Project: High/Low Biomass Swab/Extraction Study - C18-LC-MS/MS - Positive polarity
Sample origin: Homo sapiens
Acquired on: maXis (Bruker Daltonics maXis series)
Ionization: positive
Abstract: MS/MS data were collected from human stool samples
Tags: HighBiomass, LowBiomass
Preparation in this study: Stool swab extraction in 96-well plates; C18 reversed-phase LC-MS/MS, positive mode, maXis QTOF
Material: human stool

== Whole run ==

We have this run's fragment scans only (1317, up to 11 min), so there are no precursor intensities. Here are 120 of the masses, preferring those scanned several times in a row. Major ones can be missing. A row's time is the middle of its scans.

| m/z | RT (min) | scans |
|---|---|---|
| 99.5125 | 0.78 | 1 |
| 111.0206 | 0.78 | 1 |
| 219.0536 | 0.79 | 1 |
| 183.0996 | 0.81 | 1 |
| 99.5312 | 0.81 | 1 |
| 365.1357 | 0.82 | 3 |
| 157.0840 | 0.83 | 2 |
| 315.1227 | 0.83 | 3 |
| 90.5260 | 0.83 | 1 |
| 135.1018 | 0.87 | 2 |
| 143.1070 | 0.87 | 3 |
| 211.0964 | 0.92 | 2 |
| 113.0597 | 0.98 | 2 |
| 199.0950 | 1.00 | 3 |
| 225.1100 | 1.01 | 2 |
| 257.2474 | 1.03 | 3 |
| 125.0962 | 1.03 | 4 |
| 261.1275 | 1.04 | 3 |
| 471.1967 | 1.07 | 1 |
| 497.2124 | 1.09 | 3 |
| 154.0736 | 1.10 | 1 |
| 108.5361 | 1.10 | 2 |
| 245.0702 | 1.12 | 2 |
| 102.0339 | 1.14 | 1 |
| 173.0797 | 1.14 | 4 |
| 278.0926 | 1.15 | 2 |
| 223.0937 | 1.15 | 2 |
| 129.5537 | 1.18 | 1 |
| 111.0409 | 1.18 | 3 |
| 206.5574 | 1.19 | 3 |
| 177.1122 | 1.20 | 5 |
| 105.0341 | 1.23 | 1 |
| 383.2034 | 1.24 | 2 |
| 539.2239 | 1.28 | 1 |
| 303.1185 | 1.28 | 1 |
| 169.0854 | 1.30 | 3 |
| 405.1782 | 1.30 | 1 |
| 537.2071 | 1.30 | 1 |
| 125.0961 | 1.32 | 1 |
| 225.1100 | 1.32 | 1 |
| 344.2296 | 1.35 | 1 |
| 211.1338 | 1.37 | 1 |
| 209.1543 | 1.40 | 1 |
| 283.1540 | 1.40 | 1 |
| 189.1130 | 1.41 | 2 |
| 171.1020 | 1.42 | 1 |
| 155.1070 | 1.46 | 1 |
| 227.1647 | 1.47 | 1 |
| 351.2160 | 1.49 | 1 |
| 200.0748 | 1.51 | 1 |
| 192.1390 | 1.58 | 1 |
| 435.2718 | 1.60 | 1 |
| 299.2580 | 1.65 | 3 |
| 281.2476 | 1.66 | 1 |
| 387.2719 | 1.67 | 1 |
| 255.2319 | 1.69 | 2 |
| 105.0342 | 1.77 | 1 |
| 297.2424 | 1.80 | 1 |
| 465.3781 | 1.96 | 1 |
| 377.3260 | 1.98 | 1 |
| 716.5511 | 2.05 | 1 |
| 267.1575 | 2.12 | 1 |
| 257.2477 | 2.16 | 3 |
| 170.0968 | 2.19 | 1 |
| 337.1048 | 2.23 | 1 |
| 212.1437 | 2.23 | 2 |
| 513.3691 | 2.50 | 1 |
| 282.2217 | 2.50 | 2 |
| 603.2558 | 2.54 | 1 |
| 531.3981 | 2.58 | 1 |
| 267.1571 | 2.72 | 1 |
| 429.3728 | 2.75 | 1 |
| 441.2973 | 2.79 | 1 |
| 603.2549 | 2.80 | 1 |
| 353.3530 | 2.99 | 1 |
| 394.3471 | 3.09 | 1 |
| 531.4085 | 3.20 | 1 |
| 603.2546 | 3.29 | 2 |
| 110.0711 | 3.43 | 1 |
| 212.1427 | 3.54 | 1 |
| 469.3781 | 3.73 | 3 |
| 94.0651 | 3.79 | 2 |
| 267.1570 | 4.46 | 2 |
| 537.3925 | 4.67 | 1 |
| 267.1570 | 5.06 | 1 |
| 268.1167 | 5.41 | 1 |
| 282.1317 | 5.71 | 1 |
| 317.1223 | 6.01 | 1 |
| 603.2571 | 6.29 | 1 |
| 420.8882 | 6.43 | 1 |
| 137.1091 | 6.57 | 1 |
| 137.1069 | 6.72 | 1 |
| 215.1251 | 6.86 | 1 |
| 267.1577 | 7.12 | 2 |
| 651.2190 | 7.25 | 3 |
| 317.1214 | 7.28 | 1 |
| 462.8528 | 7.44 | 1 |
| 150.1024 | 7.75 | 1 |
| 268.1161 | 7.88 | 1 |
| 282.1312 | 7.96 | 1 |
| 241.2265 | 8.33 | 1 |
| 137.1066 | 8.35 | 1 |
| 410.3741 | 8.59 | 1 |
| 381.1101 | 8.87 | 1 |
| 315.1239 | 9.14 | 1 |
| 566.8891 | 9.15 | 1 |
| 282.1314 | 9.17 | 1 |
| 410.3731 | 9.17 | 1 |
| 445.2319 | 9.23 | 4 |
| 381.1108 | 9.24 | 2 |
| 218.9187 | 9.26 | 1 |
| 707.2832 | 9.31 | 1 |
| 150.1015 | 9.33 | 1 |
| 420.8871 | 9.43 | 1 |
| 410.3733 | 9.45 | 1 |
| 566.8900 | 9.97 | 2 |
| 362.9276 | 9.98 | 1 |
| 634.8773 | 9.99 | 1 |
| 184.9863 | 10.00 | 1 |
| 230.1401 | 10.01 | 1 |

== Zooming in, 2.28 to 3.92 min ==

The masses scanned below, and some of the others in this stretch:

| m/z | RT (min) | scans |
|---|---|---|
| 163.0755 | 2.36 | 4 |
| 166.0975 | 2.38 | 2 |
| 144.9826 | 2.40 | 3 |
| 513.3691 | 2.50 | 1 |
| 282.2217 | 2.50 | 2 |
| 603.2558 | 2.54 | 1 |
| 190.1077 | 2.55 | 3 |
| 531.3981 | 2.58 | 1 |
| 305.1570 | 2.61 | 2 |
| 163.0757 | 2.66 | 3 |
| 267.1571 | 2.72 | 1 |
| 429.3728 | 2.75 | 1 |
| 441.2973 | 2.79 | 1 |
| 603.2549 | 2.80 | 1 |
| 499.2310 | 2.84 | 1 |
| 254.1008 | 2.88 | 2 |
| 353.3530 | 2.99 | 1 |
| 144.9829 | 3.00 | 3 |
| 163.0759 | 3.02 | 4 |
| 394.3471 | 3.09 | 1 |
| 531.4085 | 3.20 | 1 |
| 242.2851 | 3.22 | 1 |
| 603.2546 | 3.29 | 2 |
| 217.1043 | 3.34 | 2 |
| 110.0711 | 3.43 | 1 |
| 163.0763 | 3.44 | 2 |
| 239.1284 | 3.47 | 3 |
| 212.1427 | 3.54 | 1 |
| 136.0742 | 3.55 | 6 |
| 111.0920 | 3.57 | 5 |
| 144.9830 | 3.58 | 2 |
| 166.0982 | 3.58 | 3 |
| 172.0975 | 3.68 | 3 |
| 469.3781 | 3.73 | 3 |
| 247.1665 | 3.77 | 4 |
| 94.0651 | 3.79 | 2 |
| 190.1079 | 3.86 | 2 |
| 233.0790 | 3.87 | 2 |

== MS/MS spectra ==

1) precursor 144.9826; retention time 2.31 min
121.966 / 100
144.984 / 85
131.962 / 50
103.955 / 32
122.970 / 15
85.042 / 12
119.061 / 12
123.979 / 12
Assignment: Likely iron adduct ion: FeC3H7NO2+. A better scan would help confirm this.

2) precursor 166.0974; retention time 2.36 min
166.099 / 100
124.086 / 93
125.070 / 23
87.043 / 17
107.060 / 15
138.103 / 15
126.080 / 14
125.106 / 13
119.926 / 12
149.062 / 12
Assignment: Losses from the precursor: CO to 138.103, C2H2O to 124.086. Formula candidates: C8H12N3O+ 0.67. Top candidate: [M+H]+ of C8H11N3O. If C8H12N3O+: fragment formulas: 138.103 C7H12N3+, 125.070 C6H9N2O+, 124.086 C6H10N3+, 107.060 C6H7N2+.

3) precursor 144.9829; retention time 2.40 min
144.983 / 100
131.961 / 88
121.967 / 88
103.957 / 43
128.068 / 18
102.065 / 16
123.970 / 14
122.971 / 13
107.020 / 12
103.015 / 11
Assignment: Likely iron adduct ion: FeC3H7NO2+.

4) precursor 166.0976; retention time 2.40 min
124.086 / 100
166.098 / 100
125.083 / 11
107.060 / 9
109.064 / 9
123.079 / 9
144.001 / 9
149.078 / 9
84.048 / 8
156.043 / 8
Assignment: Ion formula probably C8H12N3O+.
Possible structures for C8H11N3O [M+H]+ (probability):
CC(=O)Nc1cc(C)cc(N)n1 (in silico) 8%
CC(=O)Nc1nc(N)ccc1C (in silico) 3%
CC(=O)Nc1ccc(C)c(N)n1 (in silico) 3%
not listed 86%
Fragment ions:
166.098: C8H12N3O+ (precursor)
124.086: C6H10N3+ loss of C2H2O
109.064: C7H9O+ loss of CH3N3
107.060: C6H7N2+ loss of C2H5NO

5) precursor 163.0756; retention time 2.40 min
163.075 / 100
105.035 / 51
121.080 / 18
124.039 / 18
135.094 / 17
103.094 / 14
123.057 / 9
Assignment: Likely formula C10H10O2 ([M+H]+, ion C10H11O2+).

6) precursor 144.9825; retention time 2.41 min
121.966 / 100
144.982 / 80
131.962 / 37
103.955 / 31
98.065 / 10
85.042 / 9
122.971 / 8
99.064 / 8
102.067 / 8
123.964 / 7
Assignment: Likely iron adduct ion: FeC3H7NO2+. A better scan would help confirm this.

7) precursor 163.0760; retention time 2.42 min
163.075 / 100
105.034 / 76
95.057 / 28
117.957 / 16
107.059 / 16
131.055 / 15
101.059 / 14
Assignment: Ion formula probably C10H11O2+.

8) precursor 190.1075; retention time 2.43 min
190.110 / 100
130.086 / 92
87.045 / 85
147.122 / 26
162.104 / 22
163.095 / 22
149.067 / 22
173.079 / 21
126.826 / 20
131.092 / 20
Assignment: Losses from the precursor: C2H4O2 to 130.086. Formula candidates: C8H16NO4+ 0.61. Top candidate: [M+H]+ of C8H15NO4. If C8H16NO4+: assigned product ions: 173.079 C8H13O4+, 130.086 C6H12NO2+, 87.045 C4H7O2+.

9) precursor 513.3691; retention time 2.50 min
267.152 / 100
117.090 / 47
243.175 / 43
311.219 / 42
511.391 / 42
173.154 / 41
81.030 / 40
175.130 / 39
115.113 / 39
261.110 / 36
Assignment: No annotation.

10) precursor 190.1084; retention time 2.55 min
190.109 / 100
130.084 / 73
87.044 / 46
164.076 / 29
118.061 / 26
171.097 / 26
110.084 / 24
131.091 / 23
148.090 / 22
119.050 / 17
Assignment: Ion formula probably C8H16NO4+. A better scan would help confirm this.

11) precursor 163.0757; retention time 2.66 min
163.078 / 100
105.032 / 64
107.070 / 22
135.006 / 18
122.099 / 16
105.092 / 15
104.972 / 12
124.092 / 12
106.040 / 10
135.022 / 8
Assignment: Unknown.

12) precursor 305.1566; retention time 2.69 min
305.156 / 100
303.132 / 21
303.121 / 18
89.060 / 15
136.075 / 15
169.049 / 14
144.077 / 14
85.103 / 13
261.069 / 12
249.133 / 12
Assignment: Fragments with one fitting formula: 89.060 C4H9O2+, 85.103 C6H13+.

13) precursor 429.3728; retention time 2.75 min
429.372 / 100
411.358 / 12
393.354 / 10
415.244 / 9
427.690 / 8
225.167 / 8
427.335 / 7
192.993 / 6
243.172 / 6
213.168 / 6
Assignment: Ion formula probably C29H49O2+.

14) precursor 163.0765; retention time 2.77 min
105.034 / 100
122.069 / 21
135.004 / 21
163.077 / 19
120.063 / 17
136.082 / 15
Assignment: Likely formula C10H10O2 ([M+H]+, ion C10H11O2+). A better scan would help confirm this.
Possible structures for C10H10O2 [M+H]+ (probability):
Benzoylacetone, CC(=O)CC(=O)c1ccccc1 29%
Allyl benzoate, C=CCOC(=O)c1ccccc1 6%
not listed 65%
Fragment ions:
163.077: C10H11O2+ (precursor)
105.034: C7H5O+ loss of C3H6O

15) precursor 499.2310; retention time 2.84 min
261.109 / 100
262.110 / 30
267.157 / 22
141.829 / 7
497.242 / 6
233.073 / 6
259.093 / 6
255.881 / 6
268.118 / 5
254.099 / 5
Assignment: Ion formula probably C26H36NaO8+.
Fragment ions:
261.109: C13H18NaO4+
259.093: C13H16NaO4+

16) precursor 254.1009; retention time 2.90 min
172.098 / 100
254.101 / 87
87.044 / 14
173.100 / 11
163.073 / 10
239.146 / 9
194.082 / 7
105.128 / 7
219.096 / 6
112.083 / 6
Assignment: Ion formula probably C10H17NNaO5+.
Possible structures for C10H17NO5 [M+Na]+ (probability):
2-[acetyl(2-acetyloxyethyl)amino]ethyl acetate, CC(=O)OCCN(CCOC(C)=O)C(C)=O 38%
not listed 62%
Fragment ions:
254.101: C10H17NNaO5+ (precursor)
194.082: C10H12NO3+
172.098: C8H14NO3+ loss of C2H3NaO2
163.073: C8H12NaO2+ loss of C2H5NO3
87.044: C4H7O2+

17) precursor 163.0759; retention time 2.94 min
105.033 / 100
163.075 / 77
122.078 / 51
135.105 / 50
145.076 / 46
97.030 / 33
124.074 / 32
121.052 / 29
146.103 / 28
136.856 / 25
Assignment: Ion formula probably C10H11O2+.

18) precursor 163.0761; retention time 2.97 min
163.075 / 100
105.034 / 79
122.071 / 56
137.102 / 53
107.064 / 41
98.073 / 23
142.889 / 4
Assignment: Ion formula probably C10H11O2+.

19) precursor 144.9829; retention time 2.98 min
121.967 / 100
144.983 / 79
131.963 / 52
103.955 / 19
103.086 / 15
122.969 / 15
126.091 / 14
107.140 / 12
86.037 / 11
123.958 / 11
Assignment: Likely chromium adduct ion: CrC2H7NO3+.

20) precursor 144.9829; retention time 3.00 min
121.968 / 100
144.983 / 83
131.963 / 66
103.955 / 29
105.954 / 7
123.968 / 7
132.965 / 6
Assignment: Likely inorganic or metal-containing ion.

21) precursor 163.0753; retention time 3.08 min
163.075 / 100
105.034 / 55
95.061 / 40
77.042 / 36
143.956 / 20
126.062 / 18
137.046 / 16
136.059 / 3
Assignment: Likely formula C10H10O2 ([M+H]+, ion C10H11O2+).

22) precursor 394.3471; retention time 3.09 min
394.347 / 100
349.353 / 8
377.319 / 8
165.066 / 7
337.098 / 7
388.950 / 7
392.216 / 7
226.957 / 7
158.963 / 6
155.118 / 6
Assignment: Ion formula probably C28H44N+.

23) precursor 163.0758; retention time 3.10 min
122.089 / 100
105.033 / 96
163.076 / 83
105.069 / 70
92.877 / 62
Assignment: Likely formula C10H10O2 ([M+H]+, ion C10H11O2+).
Possible structures for C10H10O2 [M+H]+ (probability):
Benzoylacetone, CC(=O)CC(=O)c1ccccc1 25%
Allyl benzoate, C=CCOC(=O)c1ccccc1 8%
oxetan-2-yl(phenyl)methanone, O=C(c1ccccc1)C1CCO1 6%
not listed 61%
Fragment ions:
163.076: C10H11O2+ (precursor)
105.069: C8H9+ loss of C2H2O2
105.033: C7H5O+ loss of C3H6O

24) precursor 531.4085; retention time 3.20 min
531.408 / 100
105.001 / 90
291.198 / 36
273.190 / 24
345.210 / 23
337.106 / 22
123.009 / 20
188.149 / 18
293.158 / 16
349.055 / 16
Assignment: Tentatively CCCCCCCCCCCCOC(=O)CCSCCC(=O)OCCCCCCC(O)CCCCC or a related isomer (C30H58O5S, [M+H]+).

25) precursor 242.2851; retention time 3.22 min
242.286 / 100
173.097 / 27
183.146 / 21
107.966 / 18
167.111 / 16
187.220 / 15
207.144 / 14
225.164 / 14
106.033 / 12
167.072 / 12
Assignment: Ion formula probably C16H36N+.

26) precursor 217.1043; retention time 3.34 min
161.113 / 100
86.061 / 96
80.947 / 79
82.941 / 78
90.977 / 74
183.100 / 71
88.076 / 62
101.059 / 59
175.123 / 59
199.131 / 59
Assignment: Fragments with one fitting formula: 88.076 C4H10NO+.

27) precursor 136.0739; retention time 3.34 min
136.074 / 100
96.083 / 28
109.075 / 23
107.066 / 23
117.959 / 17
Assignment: Ion formula probably C6H11NNaO+. This ion alone may not settle the call.

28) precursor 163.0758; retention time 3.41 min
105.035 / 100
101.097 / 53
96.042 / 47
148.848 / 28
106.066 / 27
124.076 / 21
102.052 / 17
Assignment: Ion formula probably C10H11O2+. Much of the strong signal is not assigned to this ion.

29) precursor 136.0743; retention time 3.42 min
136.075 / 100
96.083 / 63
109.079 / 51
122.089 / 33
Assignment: Composition C6H11NNaO+; not identified further. This ion alone may not settle the call.

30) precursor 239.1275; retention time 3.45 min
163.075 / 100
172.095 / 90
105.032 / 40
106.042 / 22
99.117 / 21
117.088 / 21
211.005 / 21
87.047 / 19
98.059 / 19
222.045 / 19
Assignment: Ion formula probably C13H19O4+. A better scan would help confirm this. Much of the strong signal is not assigned to this ion.

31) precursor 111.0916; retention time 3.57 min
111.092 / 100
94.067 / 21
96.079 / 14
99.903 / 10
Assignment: Ion formula probably C6H11N2+.

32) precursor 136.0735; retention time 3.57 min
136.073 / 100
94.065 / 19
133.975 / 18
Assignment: Ion formula probably C6H11NNaO+. This ion alone may not settle the call.
Fragment ions:
136.073: C6H11NNaO+ (precursor)
94.065: C6H8N+

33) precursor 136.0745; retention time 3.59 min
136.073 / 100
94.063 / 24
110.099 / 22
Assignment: Ion formula probably C6H11NNaO+. This ion alone may not settle the call.
Fragment ions:
136.073: C6H11NNaO+ (precursor)
94.063: C4H9NNa+ loss of C2H2O

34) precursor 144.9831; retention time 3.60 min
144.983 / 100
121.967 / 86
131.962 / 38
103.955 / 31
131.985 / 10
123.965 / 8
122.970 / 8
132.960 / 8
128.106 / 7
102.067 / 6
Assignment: Likely inorganic or metal-containing ion.

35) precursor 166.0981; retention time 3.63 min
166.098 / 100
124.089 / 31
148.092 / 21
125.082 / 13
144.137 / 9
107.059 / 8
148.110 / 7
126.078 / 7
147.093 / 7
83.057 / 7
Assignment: Composition C8H12N3O+; not identified further. A better scan would help confirm this.

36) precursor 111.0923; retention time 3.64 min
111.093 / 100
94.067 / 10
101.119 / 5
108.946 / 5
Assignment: Ion formula probably C6H11N2+. A better scan would help confirm this.

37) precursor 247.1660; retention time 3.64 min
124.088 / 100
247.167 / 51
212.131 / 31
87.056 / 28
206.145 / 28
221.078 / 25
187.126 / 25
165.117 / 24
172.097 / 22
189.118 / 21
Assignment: Ion formula probably C12H19N6+. This spectrum alone may not be enough to confirm it. Much of the strong signal is not assigned to this ion.

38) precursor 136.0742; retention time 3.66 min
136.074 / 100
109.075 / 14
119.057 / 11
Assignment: Ion formula probably C6H11NNaO+. This ion alone may not settle the call.

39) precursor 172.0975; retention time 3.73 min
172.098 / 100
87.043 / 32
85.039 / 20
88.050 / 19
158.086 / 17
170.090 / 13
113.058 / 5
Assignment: Ion formula probably C8H14NO3+. A better scan would help confirm this.

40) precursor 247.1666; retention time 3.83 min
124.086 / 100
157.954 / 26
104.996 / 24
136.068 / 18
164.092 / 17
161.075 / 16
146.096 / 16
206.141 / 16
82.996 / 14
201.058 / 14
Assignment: The ion at 124.086 would be the monomer if this is a proton-bound dimer.

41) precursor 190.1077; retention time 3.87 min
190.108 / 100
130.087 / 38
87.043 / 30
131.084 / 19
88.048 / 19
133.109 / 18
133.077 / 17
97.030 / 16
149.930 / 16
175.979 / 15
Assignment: Ion formula probably C8H16NO4+.

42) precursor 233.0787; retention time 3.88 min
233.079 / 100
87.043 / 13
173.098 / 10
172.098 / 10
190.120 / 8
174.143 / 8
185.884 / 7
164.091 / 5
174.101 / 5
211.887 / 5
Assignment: Composition C11H14NaO4+; not identified further. This ion alone may not settle the call.

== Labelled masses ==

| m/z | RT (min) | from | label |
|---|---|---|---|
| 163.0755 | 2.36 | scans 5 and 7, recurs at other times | probably C10H10O2 [M+H]+ (perhaps background, or a peak's tail) |
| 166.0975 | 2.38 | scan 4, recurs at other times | tentatively C8H12N3O+ (perhaps background, or a peak's tail) |
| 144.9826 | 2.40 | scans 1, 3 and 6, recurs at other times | probably an iron adduct ion (perhaps background, or a peak's tail) |
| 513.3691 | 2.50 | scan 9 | unassigned |
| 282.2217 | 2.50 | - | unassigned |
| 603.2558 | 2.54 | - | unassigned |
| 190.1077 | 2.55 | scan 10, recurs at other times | tentatively C8H16NO4+ (perhaps background, or a peak's tail) |
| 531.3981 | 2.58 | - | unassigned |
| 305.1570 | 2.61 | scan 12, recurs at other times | unassigned (perhaps background, or a peak's tail) |
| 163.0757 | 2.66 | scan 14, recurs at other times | probably C10H10O2 [M+H]+ (perhaps background, or a peak's tail) |
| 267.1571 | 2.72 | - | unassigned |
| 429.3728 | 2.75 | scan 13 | tentatively C29H49O2+ |
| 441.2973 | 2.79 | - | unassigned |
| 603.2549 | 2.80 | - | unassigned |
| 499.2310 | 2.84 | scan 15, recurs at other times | tentatively C26H36NaO8+ (perhaps background, or a peak's tail) |
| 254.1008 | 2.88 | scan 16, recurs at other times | tentatively C10H17NNaO5+ (perhaps background, or a peak's tail) |
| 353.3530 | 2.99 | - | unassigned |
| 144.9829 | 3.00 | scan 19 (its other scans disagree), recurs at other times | probably a chromium adduct ion (perhaps background, or a peak's tail) |
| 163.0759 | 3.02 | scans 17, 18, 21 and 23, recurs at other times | probably C10H10O2 [M+H]+ (perhaps background, or a peak's tail) |
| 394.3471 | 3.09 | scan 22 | tentatively C28H44N+ |
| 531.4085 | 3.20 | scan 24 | tentatively CCCCCCCCCCCCOC(=O)CCSCCC(=O)OCCCCCCC(O)CCCCC or an isomer, C30H58O5S [M+H]+, usually a lab contaminant |
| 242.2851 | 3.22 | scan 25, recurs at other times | tentatively C16H36N+ (perhaps background, or a peak's tail) |
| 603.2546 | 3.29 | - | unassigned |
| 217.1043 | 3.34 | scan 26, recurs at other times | unassigned (perhaps background, or a peak's tail) |
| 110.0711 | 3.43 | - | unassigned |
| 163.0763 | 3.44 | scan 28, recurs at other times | tentatively C10H11O2+ (the spectrum may be mixed) (perhaps background, or a peak's tail) |
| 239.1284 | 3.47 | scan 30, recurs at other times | tentatively C13H19O4+ (the spectrum may be mixed) (perhaps background, or a peak's tail) |
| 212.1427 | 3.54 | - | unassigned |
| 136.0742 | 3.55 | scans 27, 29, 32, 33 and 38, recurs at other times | tentatively C6H11NNaO+ (perhaps background, or a peak's tail) |
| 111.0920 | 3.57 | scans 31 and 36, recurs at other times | tentatively C6H11N2+ (perhaps background, or a peak's tail) |
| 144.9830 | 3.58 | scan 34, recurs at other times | probably an inorganic or metal-containing ion (perhaps background, or a peak's tail) |
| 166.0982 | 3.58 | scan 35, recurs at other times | probably C8H12N3O+ (perhaps background, or a peak's tail) |
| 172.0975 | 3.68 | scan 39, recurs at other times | tentatively C8H14NO3+ (perhaps background, or a peak's tail) |
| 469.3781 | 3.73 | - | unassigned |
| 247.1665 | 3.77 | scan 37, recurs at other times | tentatively C12H19N6+ (the spectrum may be mixed) (perhaps background, or a peak's tail) |
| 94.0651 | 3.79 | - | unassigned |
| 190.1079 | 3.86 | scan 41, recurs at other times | tentatively C8H16NO4+ (perhaps background, or a peak's tail) |
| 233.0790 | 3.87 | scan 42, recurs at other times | probably C11H14NaO4+ (perhaps background, or a peak's tail) |